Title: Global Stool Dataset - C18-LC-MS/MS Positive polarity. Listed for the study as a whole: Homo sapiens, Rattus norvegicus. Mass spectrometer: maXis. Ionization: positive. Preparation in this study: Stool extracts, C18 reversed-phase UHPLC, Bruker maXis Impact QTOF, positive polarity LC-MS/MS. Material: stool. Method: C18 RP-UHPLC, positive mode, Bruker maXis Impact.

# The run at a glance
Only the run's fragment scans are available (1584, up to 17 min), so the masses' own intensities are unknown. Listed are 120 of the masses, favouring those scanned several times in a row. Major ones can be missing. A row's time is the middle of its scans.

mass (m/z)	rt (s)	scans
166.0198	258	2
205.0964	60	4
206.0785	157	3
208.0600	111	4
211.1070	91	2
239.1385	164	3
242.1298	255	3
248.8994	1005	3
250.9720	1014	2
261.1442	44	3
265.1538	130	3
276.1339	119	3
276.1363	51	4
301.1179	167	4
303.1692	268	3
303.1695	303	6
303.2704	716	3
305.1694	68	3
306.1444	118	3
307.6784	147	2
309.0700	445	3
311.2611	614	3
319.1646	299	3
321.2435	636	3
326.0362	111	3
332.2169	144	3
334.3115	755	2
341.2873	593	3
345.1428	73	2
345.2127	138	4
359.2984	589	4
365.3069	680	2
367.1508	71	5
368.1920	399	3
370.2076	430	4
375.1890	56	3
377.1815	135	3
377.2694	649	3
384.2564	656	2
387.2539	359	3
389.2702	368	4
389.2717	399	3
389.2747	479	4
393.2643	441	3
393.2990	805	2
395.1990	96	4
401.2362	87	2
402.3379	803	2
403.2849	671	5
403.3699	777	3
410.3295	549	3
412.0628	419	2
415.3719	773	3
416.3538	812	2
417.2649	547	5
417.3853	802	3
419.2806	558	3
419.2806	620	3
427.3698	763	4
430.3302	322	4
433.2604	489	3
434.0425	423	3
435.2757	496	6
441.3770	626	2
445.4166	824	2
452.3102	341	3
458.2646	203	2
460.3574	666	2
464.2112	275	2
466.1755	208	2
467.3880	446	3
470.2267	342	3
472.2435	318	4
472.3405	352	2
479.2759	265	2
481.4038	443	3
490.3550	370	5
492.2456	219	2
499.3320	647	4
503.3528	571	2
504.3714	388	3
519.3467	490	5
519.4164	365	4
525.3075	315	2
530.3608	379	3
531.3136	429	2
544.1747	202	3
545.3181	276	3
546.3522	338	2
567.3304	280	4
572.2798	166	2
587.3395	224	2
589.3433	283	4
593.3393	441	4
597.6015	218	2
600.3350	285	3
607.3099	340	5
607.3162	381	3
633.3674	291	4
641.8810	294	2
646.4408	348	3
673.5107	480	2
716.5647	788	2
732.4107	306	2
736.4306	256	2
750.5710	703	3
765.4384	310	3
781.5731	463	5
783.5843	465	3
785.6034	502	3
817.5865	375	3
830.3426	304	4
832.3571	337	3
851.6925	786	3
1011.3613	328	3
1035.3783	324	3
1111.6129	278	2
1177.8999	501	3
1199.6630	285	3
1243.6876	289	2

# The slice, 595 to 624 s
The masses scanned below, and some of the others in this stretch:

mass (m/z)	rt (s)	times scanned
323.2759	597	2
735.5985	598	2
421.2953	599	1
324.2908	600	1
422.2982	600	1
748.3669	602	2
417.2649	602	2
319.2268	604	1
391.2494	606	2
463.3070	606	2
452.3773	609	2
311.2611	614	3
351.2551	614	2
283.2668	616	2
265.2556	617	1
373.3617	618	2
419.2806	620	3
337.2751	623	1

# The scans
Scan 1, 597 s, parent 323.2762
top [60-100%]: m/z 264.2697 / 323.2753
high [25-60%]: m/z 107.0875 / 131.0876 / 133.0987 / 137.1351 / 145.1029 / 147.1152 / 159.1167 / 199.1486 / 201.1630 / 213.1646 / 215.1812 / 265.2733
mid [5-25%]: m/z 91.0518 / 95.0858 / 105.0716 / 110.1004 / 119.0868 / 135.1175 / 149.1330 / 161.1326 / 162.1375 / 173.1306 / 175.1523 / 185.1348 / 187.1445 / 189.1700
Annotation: Composition C24H35+; not identified further. A better scan would help confirm this. Much of the strong signal is not assigned to this ion.

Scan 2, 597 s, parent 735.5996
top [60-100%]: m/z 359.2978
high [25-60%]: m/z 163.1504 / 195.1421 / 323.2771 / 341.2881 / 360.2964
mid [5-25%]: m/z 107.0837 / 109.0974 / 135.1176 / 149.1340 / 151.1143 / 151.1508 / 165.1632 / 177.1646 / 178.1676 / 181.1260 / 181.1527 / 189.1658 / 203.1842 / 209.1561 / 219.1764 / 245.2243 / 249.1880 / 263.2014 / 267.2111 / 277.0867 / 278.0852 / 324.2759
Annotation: Tentatively CC(CCC(=O)OC1CCC2(C)C(CCC3C2CCC2(C)C(C(C)CCC(=O)O)CCC32)C1)C1CCC2C3CCC4CC(O)CCC4(C)C3CCC12C or a related isomer (C48H78O5, [M+H]+).
Assigned peaks: m/z 359.2978 C24H39O2+; m/z 341.2881 C24H37O+; m/z 323.2771 C24H35+; m/z 277.0867 C18H13O3+; m/z 267.2111 C20H27+; m/z 263.2014 C17H27O2+; m/z 249.1880 C16H25O2+; m/z 219.1764 C15H23O+; m/z 209.1561 C13H21O2+; m/z 189.1658 C14H21+; m/z 177.1646 C13H21+; m/z 165.1632 C12H21+; m/z 149.1340 C11H17+; m/z 135.1176 C10H15+
Possible structures for C48H78O5 [M+H]+ (probability): 0.24 CC(CCC(=O)OC1CCC2(C)C(CCC3C2CCC2(C)C(C(C)CCC(=O)O)CCC32)C1)C1CCC2C3CCC4CC(O)CCC4(C)C3CCC12C; 0.04 CC(CCC(=O)OC(=O)CCC(C)C1CCC2C3CCC4CC(O)CCC4(C)C3CCC12C)C1CCC2C3CCC4CC(O)CCC4(C)C3CCC12C; 0.72 not listed

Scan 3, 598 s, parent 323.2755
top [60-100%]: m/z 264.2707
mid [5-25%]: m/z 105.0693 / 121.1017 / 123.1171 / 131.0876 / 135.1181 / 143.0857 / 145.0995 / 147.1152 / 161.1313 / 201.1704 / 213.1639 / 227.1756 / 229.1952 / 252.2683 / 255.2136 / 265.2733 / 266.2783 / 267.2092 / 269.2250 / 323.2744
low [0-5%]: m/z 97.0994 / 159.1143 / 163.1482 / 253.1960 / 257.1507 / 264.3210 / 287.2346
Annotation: Composition C24H35+; not identified further. A better scan would help confirm this. Much of the strong signal is not assigned to this ion.

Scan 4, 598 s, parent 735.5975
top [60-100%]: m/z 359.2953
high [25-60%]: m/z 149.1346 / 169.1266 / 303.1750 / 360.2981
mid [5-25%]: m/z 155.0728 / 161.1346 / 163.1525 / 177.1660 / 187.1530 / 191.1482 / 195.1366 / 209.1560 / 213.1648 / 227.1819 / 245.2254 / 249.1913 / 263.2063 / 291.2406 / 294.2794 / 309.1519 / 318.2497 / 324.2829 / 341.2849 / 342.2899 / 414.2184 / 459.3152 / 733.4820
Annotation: Tentative composition C48H79O5+.

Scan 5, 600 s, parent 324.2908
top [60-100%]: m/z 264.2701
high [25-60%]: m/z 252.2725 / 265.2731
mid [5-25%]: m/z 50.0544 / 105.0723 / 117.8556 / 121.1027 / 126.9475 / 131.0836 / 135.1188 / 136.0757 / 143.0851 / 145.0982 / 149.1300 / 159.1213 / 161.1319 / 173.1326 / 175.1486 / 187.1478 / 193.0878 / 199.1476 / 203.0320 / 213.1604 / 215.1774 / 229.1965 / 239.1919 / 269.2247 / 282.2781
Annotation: Tentative composition C20H38NO2+.
Assigned peaks: m/z 282.2781 C18H36NO+ loss of C2H2O; m/z 264.2701 C18H34N+ loss of C2H4O2; m/z 229.1965 C17H25+; m/z 175.1486 C13H19+; m/z 173.1326 C13H17+; m/z 161.1319 C12H17+; m/z 143.0851 C11H11+; m/z 136.0757 C8H10NO+; m/z 135.1188 C10H15+; m/z 121.1027 C9H13+

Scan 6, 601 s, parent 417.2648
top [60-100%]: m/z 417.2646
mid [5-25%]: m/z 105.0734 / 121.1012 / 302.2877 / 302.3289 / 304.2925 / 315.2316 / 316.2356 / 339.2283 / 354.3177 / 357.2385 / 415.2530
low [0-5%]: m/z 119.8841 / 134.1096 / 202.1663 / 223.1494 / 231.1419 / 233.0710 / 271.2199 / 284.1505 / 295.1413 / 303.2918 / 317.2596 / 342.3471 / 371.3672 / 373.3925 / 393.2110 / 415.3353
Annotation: Not annotated.

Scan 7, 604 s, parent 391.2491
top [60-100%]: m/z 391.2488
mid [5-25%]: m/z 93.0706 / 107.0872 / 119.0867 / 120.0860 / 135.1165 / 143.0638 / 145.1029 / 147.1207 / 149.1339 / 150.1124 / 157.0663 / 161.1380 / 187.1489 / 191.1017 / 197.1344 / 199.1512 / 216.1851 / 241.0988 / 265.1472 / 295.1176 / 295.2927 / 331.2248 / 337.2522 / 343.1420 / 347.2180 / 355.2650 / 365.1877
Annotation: Tentative composition C23H35O5+.

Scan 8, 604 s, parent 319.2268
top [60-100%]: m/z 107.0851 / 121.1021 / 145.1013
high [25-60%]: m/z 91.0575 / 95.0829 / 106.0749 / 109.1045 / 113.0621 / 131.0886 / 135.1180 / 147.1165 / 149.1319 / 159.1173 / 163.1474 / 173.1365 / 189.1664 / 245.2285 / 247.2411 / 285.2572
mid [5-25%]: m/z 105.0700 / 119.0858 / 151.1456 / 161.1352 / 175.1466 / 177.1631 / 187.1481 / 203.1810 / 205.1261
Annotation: Tentative composition C20H31O3+.
Assigned peaks: m/z 247.2411 C18H31+ loss of C2O3; m/z 245.2285 C18H29+ loss of C2H2O3; m/z 203.1810 C15H23+; m/z 187.1481 C14H19+; m/z 177.1631 C13H21+; m/z 163.1474 C12H19+; m/z 159.1173 C12H15+; m/z 149.1319 C11H17+; m/z 147.1165 C11H15+; m/z 145.1013 C11H13+; m/z 135.1180 C10H15+; m/z 121.1021 C9H13+; m/z 119.0858 C9H11+; m/z 107.0851 C8H11+; m/z 105.0700 C8H9+

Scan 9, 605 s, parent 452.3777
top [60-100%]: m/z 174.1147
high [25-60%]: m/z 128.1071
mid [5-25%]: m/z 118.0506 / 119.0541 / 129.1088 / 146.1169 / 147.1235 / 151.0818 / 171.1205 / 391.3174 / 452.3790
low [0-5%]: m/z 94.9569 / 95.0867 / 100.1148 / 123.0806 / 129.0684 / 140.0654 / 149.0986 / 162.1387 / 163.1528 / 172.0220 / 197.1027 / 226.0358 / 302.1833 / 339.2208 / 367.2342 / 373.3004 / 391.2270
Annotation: Composition C27H50NO4+; not identified further. A better scan would help confirm this.
Assigned peaks: m/z 452.3790 C27H50NO4+ precursor; m/z 174.1147 C8H16NO3+; m/z 95.0867 C7H11+

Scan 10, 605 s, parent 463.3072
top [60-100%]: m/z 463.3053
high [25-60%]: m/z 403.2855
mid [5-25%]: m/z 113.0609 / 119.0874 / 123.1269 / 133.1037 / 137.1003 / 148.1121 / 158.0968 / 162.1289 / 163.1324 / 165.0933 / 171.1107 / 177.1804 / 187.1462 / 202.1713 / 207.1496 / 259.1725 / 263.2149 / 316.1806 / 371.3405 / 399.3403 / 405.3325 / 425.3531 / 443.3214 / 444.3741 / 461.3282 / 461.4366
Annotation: Neutral losses: C2H4O2 to 403.2855. Low-mass fragments fit 163.1324 C8H19O3+, 162.1289 C11H16N+.

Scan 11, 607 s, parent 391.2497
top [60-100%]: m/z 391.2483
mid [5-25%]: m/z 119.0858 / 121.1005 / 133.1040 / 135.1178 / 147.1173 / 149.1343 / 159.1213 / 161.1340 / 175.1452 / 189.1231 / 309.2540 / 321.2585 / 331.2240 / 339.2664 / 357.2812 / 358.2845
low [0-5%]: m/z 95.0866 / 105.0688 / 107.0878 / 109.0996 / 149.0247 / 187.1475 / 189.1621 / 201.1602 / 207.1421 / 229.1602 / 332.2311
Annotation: Tentative composition C21H36NaO5+. A better scan would help confirm this.

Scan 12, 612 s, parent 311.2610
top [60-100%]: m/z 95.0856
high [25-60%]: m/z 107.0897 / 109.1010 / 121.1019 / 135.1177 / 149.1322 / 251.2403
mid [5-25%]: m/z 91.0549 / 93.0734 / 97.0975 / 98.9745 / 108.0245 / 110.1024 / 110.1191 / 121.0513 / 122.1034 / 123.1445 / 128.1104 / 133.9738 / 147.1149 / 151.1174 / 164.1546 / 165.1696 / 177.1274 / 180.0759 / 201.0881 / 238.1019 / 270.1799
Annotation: Composition C19H35O3+; not identified further.
Assigned peaks: m/z 251.2403 C17H31O+ loss of C2H4O2; m/z 149.1322 C11H17+; m/z 135.1177 C10H15+; m/z 121.1019 C9H13+; m/z 109.1010 C8H13+; m/z 95.0856 C7H11+; m/z 91.0549 C7H7+
Possible structures (probability): 0.07 S-Methoprene, COC(C)(C)CCCC(C)CC=CC(C)=CC(=O)OC(C)C as [M+H]+; 0.04 2-hydroxyheptadeca-3,16-dienyl acetate, C=CCCCCCCCCCCCC=CC(O)COC(C)=O as [M+H]+; 0.04 Avocadene 1-acetate, C=CCCCCCCCCCCCC(O)CC(O)COC(C)=O as [M+H-H2O]+; 0.85 not listed

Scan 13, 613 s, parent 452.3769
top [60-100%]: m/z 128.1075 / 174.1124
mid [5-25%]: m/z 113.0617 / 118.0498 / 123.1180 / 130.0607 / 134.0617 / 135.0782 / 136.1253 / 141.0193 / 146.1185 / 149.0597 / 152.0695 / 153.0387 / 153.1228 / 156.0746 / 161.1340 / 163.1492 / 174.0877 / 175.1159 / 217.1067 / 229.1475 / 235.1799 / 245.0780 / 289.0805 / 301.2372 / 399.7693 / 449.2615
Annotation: Tentative composition C27H50NO4+. A better scan would help confirm this.
Assigned peaks: m/z 301.2372 C17H33O4+; m/z 174.1124 C8H16NO3+; m/z 163.1492 C12H19+; m/z 161.1340 C12H17+; m/z 149.0597 C9H9O2+; m/z 141.0193 C6H5O4+; m/z 123.1180 C9H15+; m/z 113.0617 C6H9O2+

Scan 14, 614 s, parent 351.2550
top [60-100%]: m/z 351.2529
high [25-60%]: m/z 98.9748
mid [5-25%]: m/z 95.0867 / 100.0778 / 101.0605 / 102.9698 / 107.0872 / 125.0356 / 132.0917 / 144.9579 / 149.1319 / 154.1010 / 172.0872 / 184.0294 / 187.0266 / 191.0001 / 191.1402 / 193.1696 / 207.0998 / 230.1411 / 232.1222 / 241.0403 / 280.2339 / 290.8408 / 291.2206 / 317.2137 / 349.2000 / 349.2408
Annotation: Tentative composition C21H35O4+. The call may need more than this one scan.

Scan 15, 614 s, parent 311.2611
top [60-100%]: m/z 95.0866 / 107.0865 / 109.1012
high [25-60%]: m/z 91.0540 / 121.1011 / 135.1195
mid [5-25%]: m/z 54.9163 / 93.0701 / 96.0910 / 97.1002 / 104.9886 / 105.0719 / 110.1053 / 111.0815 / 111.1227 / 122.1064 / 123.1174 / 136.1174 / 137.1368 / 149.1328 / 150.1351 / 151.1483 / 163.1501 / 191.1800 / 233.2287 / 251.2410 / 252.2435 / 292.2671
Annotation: Composition C19H35O3+; not identified further.
Assigned peaks: m/z 233.2287 C17H29+ loss of C2H6O3; m/z 191.1800 C14H23+; m/z 163.1501 C12H19+; m/z 151.1483 C11H19+; m/z 149.1328 C11H17+; m/z 123.1174 C9H15+; m/z 121.1011 C9H13+; m/z 111.0815 C7H11O+; m/z 109.1012 C8H13+; m/z 107.0865 C8H11+; m/z 97.1002 C7H13+; m/z 95.0866 C7H11+; m/z 93.0701 C7H9+; m/z 91.0540 C7H7+

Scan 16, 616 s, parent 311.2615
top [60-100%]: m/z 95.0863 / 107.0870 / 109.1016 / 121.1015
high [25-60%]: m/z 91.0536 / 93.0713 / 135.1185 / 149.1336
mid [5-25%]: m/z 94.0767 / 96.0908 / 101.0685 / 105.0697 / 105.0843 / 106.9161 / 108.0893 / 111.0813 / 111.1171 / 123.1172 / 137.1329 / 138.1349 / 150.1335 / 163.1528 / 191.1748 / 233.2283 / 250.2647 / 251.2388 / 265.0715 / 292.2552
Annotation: Composition C19H35O3+; not identified further. Class: Fatty Acyls.
Assigned peaks: m/z 251.2388 C17H31O+ loss of C2H4O2; m/z 233.2283 C17H29+ loss of C2H6O3; m/z 149.1336 C11H17+; m/z 137.1329 C10H17+; m/z 135.1185 C10H15+; m/z 123.1172 C9H15+; m/z 121.1015 C9H13+; m/z 111.1171 C8H15+; m/z 111.0813 C7H11O+; m/z 109.1016 C8H13+; m/z 107.0870 C8H11+; m/z 105.0697 C8H9+; m/z 95.0863 C7H11+; m/z 93.0713 C7H9+; m/z 91.0536 C7H7+

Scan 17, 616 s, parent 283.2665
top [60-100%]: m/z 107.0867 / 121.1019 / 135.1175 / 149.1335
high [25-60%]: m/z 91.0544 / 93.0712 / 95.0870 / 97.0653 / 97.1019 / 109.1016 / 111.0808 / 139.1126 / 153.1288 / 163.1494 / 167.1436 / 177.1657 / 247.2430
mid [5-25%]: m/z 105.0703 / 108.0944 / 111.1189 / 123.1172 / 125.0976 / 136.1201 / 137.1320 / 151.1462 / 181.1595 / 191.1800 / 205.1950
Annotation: Tentative composition C18H35O2+. This ion alone may not settle the call.
Assigned peaks: m/z 247.2430 C18H31+ loss of 2 H2O; m/z 205.1950 C15H25+; m/z 181.1595 C12H21O+; m/z 167.1436 C11H19O+; m/z 153.1288 C10H17O+; m/z 149.1335 C11H17+; m/z 139.1126 C9H15O+; m/z 137.1320 C10H17+; m/z 135.1175 C10H15+; m/z 125.0976 C8H13O+; m/z 123.1172 C9H15+; m/z 121.1019 C9H13+; m/z 111.0808 C7H11O+; m/z 109.1016 C8H13+; m/z 107.0867 C8H11+; m/z 105.0703 C8H9+; m/z 97.1019 C7H13+; m/z 97.0653 C6H9O+; m/z 95.0870 C7H11+; m/z 93.0712 C7H9+; m/z 91.0544 C7H7+

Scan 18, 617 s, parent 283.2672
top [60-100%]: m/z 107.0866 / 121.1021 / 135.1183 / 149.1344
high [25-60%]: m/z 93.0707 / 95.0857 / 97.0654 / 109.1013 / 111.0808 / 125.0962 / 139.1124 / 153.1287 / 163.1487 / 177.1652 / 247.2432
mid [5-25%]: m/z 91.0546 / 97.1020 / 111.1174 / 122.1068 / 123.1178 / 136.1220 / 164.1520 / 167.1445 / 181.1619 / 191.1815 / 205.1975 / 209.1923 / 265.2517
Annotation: Tentative composition C18H35O2+. This ion alone may not settle the call.
Assigned peaks: m/z 265.2517 C18H33O+ loss of H2O; m/z 247.2432 C18H31+ loss of 2 H2O; m/z 209.1923 C14H25O+ loss of C4H10O; m/z 205.1975 C15H25+; m/z 167.1445 C11H19O+; m/z 153.1287 C10H17O+; m/z 149.1344 C11H17+; m/z 139.1124 C9H15O+; m/z 135.1183 C10H15+; m/z 125.0962 C8H13O+; m/z 123.1178 C9H15+; m/z 121.1021 C9H13+; m/z 111.1174 C8H15+; m/z 111.0808 C7H11O+; m/z 109.1013 C8H13+; m/z 107.0866 C8H11+; m/z 97.1020 C7H13+; m/z 97.0654 C6H9O+; m/z 95.0857 C7H11+; m/z 93.0707 C7H9+; m/z 91.0546 C7H7+

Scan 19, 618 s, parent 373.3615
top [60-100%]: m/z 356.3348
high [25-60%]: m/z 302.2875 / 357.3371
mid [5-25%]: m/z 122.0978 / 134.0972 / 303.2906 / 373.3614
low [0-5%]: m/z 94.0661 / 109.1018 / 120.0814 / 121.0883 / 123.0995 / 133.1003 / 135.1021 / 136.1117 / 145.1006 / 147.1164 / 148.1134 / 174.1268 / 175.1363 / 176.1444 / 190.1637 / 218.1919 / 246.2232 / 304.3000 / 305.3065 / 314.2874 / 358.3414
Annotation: Composition C25H45N2+; not identified further.
Assigned peaks: m/z 373.3614 C25H45N2+ precursor; m/z 356.3348 C25H42N+ loss of NH3; m/z 304.3000 C21H38N+ loss of C4H7N; m/z 302.2875 C21H36N+ loss of C4H9N; m/z 148.1134 C10H14N+; m/z 134.0972 C9H12N+; m/z 122.0978 C8H12N+

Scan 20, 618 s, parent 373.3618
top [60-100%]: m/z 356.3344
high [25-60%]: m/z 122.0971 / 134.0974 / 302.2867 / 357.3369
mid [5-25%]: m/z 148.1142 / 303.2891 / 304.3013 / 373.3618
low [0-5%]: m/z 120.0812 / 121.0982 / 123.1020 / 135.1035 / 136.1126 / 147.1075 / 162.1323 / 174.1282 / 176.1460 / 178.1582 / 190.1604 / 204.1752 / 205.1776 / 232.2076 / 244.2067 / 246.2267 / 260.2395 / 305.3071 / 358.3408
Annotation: Composition C25H45N2+; not identified further.
Assigned peaks: m/z 373.3618 C25H45N2+ precursor; m/z 356.3344 C25H42N+ loss of NH3; m/z 304.3013 C21H38N+ loss of C4H7N; m/z 302.2867 C21H36N+ loss of C4H9N; m/z 134.0974 C9H12N+; m/z 122.0971 C8H12N+

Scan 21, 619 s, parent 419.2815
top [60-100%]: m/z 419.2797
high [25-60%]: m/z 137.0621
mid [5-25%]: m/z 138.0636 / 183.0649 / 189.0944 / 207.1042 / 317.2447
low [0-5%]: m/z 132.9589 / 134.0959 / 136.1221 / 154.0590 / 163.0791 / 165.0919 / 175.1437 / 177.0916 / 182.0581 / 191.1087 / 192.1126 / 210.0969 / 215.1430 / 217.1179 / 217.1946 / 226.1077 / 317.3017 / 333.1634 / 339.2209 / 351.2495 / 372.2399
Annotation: Tentative composition C25H39O5+. This ion alone may not settle the call.

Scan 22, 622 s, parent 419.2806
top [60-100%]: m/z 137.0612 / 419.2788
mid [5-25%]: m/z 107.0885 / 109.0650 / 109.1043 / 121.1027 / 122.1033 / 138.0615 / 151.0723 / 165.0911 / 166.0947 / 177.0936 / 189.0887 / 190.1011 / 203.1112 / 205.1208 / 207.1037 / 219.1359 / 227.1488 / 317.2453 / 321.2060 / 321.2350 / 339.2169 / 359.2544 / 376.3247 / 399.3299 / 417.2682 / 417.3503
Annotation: Low-mass fragments fit 121.1027 C9H13+.

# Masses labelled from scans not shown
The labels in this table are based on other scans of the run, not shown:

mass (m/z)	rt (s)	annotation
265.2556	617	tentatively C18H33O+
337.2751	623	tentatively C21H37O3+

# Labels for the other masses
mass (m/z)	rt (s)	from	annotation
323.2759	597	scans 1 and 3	probably C24H35+ (the spectrum may be mixed)
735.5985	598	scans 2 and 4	tentatively CC(CCC(=O)OC1CCC2(C)C(CCC3C2CCC2(C)C(C(C)CCC(=O)O)CCC32)C1)C1CCC2C3CCC4CC(O)CCC4(C)C3CCC12C or an isomer, C48H78O5 [M+H]+
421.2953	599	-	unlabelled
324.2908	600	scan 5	tentatively C20H38NO2+
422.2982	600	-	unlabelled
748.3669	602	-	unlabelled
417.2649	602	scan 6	unlabelled
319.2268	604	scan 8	tentatively C20H31O3+
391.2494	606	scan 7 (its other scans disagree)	tentatively C23H35O5+
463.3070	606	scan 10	unlabelled
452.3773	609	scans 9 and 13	probably C27H50NO4+
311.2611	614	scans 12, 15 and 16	C19H35O3+
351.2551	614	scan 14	tentatively C21H35O4+
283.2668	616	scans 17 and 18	tentatively C18H35O2+
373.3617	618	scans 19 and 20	C25H45N2+
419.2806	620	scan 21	tentatively C25H39O5+